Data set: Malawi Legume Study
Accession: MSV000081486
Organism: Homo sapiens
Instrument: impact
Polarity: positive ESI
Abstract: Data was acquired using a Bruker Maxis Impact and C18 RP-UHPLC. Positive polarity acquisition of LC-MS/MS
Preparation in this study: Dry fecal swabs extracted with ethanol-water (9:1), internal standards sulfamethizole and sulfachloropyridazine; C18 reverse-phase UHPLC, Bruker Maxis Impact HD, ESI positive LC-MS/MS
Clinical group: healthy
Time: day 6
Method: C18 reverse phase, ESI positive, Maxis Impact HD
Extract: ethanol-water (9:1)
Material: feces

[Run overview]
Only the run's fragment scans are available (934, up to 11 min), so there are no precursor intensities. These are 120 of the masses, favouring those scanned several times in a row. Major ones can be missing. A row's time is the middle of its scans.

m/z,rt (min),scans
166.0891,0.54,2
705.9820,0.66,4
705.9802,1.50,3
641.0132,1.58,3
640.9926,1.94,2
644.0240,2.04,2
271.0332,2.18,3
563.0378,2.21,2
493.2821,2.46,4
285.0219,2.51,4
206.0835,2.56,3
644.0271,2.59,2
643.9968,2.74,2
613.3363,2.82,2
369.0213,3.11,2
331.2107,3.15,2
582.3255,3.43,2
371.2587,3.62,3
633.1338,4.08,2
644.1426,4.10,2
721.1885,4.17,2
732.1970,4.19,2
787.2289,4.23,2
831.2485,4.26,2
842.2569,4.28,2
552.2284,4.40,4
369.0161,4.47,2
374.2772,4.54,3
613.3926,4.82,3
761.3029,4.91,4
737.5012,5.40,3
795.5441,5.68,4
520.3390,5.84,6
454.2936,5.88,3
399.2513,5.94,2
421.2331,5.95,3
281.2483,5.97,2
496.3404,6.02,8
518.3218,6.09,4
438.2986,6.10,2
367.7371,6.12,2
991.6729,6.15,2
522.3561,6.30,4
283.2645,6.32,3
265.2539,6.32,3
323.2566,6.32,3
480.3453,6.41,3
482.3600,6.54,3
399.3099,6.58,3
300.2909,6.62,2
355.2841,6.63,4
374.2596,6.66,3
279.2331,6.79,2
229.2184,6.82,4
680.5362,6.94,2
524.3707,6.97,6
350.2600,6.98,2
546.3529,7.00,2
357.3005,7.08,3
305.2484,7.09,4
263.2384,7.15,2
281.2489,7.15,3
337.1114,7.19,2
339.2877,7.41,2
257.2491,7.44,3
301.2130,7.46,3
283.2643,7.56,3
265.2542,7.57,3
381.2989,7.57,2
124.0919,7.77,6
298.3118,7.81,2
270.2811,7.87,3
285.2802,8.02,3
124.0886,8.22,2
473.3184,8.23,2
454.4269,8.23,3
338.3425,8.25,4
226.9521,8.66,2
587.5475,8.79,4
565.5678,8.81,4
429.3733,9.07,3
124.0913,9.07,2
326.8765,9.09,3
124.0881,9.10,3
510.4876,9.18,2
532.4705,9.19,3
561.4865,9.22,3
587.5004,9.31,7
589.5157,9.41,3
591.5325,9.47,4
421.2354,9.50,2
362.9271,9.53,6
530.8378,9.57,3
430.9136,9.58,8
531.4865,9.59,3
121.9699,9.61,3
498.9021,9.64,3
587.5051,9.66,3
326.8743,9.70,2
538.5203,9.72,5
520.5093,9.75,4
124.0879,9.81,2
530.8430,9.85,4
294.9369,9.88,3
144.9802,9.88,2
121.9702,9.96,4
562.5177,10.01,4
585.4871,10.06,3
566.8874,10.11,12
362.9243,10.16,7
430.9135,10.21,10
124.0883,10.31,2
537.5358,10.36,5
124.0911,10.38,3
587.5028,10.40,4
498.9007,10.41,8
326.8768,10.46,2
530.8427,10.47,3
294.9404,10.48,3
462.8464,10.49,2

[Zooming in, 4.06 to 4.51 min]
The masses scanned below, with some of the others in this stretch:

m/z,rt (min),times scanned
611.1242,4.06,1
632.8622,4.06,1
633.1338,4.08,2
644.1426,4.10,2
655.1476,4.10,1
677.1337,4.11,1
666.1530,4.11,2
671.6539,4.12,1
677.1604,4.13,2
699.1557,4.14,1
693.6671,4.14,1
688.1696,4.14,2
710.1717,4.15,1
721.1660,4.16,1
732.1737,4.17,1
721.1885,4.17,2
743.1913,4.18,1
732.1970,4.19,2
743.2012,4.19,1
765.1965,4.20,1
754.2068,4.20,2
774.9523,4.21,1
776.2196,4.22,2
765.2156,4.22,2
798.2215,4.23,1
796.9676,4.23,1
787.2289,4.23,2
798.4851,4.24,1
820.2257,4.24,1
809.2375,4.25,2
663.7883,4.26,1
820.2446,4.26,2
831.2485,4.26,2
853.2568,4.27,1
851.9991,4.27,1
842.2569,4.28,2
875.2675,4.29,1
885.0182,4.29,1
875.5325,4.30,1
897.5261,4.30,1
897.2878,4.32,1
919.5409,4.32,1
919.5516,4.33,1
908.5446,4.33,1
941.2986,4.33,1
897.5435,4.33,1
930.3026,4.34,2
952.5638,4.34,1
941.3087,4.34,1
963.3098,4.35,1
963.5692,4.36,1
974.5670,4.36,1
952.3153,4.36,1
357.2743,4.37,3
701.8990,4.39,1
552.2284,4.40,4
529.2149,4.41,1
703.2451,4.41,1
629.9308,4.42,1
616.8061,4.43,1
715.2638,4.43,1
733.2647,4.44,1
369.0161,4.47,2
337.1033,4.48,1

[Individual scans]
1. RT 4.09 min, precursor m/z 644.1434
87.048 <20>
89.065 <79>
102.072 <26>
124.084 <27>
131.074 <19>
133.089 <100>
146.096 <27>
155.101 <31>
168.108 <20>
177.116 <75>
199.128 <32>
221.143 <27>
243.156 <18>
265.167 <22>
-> Small ions: 146.096 C10H12N+. No confident formula. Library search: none.

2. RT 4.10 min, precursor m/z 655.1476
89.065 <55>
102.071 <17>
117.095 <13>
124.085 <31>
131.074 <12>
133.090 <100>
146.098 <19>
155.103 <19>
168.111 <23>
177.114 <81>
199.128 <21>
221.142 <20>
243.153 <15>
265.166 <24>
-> No confident formula. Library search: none.

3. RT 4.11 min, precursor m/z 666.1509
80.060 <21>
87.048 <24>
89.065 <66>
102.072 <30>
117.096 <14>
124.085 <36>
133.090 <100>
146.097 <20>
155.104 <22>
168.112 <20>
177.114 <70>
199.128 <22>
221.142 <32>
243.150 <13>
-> Small ions: 146.097 C10H12N+. No confident formula. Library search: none.

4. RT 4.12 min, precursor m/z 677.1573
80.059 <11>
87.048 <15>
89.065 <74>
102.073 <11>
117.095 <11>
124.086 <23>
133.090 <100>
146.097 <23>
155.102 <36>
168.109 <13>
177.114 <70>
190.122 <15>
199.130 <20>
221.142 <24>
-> Small ions: 146.097 C10H12N+. No confident formula. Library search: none.

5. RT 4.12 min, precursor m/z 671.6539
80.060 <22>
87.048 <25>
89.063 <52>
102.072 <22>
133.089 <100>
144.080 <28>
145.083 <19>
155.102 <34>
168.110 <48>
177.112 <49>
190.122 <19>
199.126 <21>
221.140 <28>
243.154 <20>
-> Small ions: 144.080 C10H10N+. No confident formula. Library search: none.

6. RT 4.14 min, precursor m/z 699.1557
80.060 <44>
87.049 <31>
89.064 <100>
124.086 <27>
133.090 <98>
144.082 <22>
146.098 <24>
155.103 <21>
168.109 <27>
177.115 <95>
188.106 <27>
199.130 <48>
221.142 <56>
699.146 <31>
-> Small ions: 146.098 C10H12N+, 144.082 C10H10N+. No confident formula. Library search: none.

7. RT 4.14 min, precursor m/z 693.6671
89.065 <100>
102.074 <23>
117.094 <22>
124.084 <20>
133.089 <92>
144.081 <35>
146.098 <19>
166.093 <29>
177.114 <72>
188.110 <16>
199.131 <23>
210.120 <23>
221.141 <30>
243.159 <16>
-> Small ions: 146.098 C10H12N+, 144.081 C10H10N+. No confident formula. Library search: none.

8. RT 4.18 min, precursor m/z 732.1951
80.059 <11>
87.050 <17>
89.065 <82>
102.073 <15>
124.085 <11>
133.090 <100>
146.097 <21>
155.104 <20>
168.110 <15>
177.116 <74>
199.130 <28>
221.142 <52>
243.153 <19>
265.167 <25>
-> Ion formula probably C37H34NO15+. A better scan would help confirm this. Some main peaks are unassigned, so the spectrum may be mixed.

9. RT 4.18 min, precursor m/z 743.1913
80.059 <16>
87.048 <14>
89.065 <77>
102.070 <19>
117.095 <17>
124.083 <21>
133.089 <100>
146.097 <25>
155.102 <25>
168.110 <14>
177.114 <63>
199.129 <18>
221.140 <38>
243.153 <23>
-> Small ions: 146.097 C10H12N+. No confident formula. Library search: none.

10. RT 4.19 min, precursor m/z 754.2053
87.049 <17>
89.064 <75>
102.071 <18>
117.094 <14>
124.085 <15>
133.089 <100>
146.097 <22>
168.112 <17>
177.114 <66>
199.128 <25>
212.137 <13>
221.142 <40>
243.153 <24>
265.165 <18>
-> Small ions: 146.097 C10H12N+. No confident formula. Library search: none.

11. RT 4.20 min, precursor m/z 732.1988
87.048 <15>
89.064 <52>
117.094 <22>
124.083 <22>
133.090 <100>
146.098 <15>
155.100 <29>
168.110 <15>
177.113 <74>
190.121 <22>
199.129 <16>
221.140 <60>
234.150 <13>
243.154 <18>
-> Ion formula probably C37H34NO15+. A better scan would help confirm this. Estimated probability 0.73.
Peak formulas, by exact mass:
177.113 C8H17O4+
234.150 C14H20NO2+

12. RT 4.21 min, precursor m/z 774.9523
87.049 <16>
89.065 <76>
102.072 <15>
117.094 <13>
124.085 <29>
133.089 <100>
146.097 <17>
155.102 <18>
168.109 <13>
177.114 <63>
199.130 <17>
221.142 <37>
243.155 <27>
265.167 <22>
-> Small ions: 146.097 C10H12N+. No confident formula. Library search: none.

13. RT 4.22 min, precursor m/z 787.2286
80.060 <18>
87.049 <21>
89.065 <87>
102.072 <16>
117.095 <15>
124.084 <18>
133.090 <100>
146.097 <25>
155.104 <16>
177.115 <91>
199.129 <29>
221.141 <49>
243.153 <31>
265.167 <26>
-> Small ions: 146.097 C10H12N+. No confident formula. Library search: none.

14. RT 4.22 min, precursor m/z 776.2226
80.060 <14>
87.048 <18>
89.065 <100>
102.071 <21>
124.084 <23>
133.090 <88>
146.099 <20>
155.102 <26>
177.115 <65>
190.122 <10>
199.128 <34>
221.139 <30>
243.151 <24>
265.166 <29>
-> Ion formula probably C32H42NO21+. A better scan would help confirm this. Some main peaks are unassigned, so the spectrum may be mixed.

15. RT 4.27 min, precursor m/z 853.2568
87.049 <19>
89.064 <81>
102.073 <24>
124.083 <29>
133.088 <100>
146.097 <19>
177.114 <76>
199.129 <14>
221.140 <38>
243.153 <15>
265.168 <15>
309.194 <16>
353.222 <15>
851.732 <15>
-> Small ions: 146.097 C10H12N+. No confident formula. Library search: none.

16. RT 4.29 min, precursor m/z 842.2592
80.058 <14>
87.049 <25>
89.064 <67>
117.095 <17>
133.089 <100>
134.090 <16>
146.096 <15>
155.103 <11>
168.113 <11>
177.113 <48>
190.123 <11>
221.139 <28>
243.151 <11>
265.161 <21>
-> Small ions: 146.096 C10H12N+. No confident formula. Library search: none.

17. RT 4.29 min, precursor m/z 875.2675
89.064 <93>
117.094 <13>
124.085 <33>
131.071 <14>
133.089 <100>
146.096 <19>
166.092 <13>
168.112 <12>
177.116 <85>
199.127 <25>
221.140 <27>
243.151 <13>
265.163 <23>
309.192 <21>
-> Small ions: 146.096 C10H12N+. No confident formula. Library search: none.

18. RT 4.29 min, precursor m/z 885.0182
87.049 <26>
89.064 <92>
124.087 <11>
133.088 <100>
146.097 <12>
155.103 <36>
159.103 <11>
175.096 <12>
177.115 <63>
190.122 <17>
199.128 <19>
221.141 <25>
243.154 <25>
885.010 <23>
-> Small ions: 146.097 C10H12N+. No confident formula. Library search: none.

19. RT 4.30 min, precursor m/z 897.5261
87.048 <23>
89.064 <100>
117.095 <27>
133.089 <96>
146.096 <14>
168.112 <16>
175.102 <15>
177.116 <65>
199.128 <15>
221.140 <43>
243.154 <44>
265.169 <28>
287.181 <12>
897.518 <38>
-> Small ions: 146.096 C10H12N+. No confident formula. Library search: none.

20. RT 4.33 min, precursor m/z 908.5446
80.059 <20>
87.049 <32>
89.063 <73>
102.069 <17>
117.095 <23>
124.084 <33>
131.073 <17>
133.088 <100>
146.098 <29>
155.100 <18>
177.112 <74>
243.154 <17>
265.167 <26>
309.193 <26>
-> Ion formula probably C48H78NO15+. A better scan would help confirm this. Estimated probability 0.75.
Peak formulas, by exact mass:
177.112 C8H17O4+

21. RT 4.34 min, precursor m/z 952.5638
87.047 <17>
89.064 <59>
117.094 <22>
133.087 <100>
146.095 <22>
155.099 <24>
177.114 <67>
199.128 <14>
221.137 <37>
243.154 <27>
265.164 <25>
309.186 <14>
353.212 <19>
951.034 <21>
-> Ion formula probably C52H83KNO12+. This ion alone may not settle the call. Estimated probability 0.66.
Peak formulas, by exact mass:
265.164 C12H25O6+
309.186 C21H25O2+

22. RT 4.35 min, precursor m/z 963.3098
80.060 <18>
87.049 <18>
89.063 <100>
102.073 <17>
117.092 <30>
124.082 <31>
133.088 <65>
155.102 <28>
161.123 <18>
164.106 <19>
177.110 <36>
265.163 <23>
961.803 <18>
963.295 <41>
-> Small ions: 117.092 C6H13O2+. No confident formula. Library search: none.

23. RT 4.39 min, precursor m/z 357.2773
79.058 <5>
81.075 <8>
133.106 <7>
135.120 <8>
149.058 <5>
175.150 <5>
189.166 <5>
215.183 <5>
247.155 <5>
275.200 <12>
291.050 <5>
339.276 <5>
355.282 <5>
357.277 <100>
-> Ion formula probably C24H37O2+. A better scan would help confirm this.

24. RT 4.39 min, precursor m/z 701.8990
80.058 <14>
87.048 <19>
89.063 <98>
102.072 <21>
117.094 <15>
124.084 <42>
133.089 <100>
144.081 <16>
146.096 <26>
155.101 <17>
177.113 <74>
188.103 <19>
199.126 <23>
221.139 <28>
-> Small ions: 146.096 C10H12N+, 144.081 C10H10N+. No confident formula. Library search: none.

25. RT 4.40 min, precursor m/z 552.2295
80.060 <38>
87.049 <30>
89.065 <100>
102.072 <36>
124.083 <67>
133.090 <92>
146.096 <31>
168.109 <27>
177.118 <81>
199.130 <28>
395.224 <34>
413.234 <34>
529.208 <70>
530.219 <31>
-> No confident formula. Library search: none.

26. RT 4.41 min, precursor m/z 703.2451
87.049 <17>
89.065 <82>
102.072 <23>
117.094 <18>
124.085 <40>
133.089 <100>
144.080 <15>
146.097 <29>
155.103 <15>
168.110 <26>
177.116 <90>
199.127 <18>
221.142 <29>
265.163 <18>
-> Small ions: 146.097 C10H12N+, 144.080 C10H10N+. No confident formula. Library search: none.

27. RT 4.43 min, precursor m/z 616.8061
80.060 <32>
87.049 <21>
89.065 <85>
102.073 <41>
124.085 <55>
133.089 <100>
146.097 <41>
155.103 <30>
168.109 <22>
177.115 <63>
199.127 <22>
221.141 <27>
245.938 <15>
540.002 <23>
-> Small ions: 146.097 C10H12N+. No confident formula. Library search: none.

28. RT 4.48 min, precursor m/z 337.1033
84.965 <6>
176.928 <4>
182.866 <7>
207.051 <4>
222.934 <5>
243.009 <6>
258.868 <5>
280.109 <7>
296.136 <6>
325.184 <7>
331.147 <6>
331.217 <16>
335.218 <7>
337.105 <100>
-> Ion formula probably C18H18NaO5+. This ion alone may not settle the call.

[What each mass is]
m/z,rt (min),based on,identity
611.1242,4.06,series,"likely an ethoxylated polymer, one of a series 44.026 Da apart in neutral mass"
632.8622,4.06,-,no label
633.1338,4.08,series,"likely an ethoxylated polymer, one of a series 44.026 Da apart in neutral mass"
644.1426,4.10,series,"likely an ethoxylated polymer, one of a series 44.026 Da apart in neutral mass"
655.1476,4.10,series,"likely an ethoxylated polymer, one of a series 44.026 Da apart in neutral mass"
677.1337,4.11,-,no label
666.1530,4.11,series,"likely an ethoxylated polymer, one of a series 44.026 Da apart in neutral mass"
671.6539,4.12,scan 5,no label
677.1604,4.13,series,"likely an ethoxylated polymer, one of a series 44.026 Da apart in neutral mass"
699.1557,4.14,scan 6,no label
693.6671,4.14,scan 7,no label
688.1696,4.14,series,"likely an ethoxylated polymer, one of a series 44.026 Da apart in neutral mass"
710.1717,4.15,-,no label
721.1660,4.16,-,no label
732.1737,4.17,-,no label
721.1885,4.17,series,"likely an ethoxylated polymer, one of a series 44.026 Da apart in neutral mass"
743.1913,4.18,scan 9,no label
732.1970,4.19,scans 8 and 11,"tentatively C37H34NO15+ (the spectrum may be mixed), in a PEG-type series, so probably a contaminant"
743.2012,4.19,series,"likely an ethoxylated polymer, one of a series 44.026 Da apart in neutral mass"
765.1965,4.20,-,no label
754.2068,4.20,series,"likely an ethoxylated polymer, one of a series 44.026 Da apart in neutral mass"
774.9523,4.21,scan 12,no label
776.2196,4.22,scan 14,"tentatively C32H42NO21+ (the spectrum may be mixed), in a PEG-type series, so probably a contaminant"
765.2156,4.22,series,"likely an ethoxylated polymer, one of a series 44.026 Da apart in neutral mass"
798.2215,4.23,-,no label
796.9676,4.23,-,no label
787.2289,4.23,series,"likely an ethoxylated polymer, one of a series 44.026 Da apart in neutral mass"
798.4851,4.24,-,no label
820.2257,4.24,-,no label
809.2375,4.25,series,"likely an ethoxylated polymer, one of a series 44.026 Da apart in neutral mass"
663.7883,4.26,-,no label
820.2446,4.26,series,"likely an ethoxylated polymer, one of a series 44.026 Da apart in neutral mass"
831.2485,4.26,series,"likely an ethoxylated polymer, one of a series 44.026 Da apart in neutral mass"
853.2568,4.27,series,"likely an ethoxylated polymer, one of a series 44.026 Da apart in neutral mass"
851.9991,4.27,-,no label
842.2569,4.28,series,"likely an ethoxylated polymer, one of a series 44.026 Da apart in neutral mass"
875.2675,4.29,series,"likely an ethoxylated polymer, one of a series 44.026 Da apart in neutral mass"
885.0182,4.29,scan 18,no label
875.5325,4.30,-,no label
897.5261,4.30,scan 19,no label
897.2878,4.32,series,"likely an ethoxylated polymer, one of a series 44.026 Da apart in neutral mass"
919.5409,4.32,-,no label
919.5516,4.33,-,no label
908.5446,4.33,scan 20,tentatively C48H78NO15+
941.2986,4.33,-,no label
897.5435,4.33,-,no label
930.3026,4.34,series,"likely an ethoxylated polymer, one of a series 44.026 Da apart in neutral mass"
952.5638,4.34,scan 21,tentatively C52H83KNO12+
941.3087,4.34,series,"likely an ethoxylated polymer, one of a series 44.026 Da apart in neutral mass"
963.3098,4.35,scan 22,no label
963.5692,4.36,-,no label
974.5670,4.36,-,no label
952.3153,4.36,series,"likely an ethoxylated polymer, one of a series 44.026 Da apart in neutral mass"
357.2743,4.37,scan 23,tentatively C24H37O2+
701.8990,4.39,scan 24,no label
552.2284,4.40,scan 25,no label
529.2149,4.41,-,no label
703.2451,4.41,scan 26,no label
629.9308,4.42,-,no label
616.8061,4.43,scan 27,no label
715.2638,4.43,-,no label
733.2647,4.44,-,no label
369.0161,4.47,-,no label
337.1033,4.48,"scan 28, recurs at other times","tentatively C18H18NaO5+ (perhaps background, or a peak's tail)"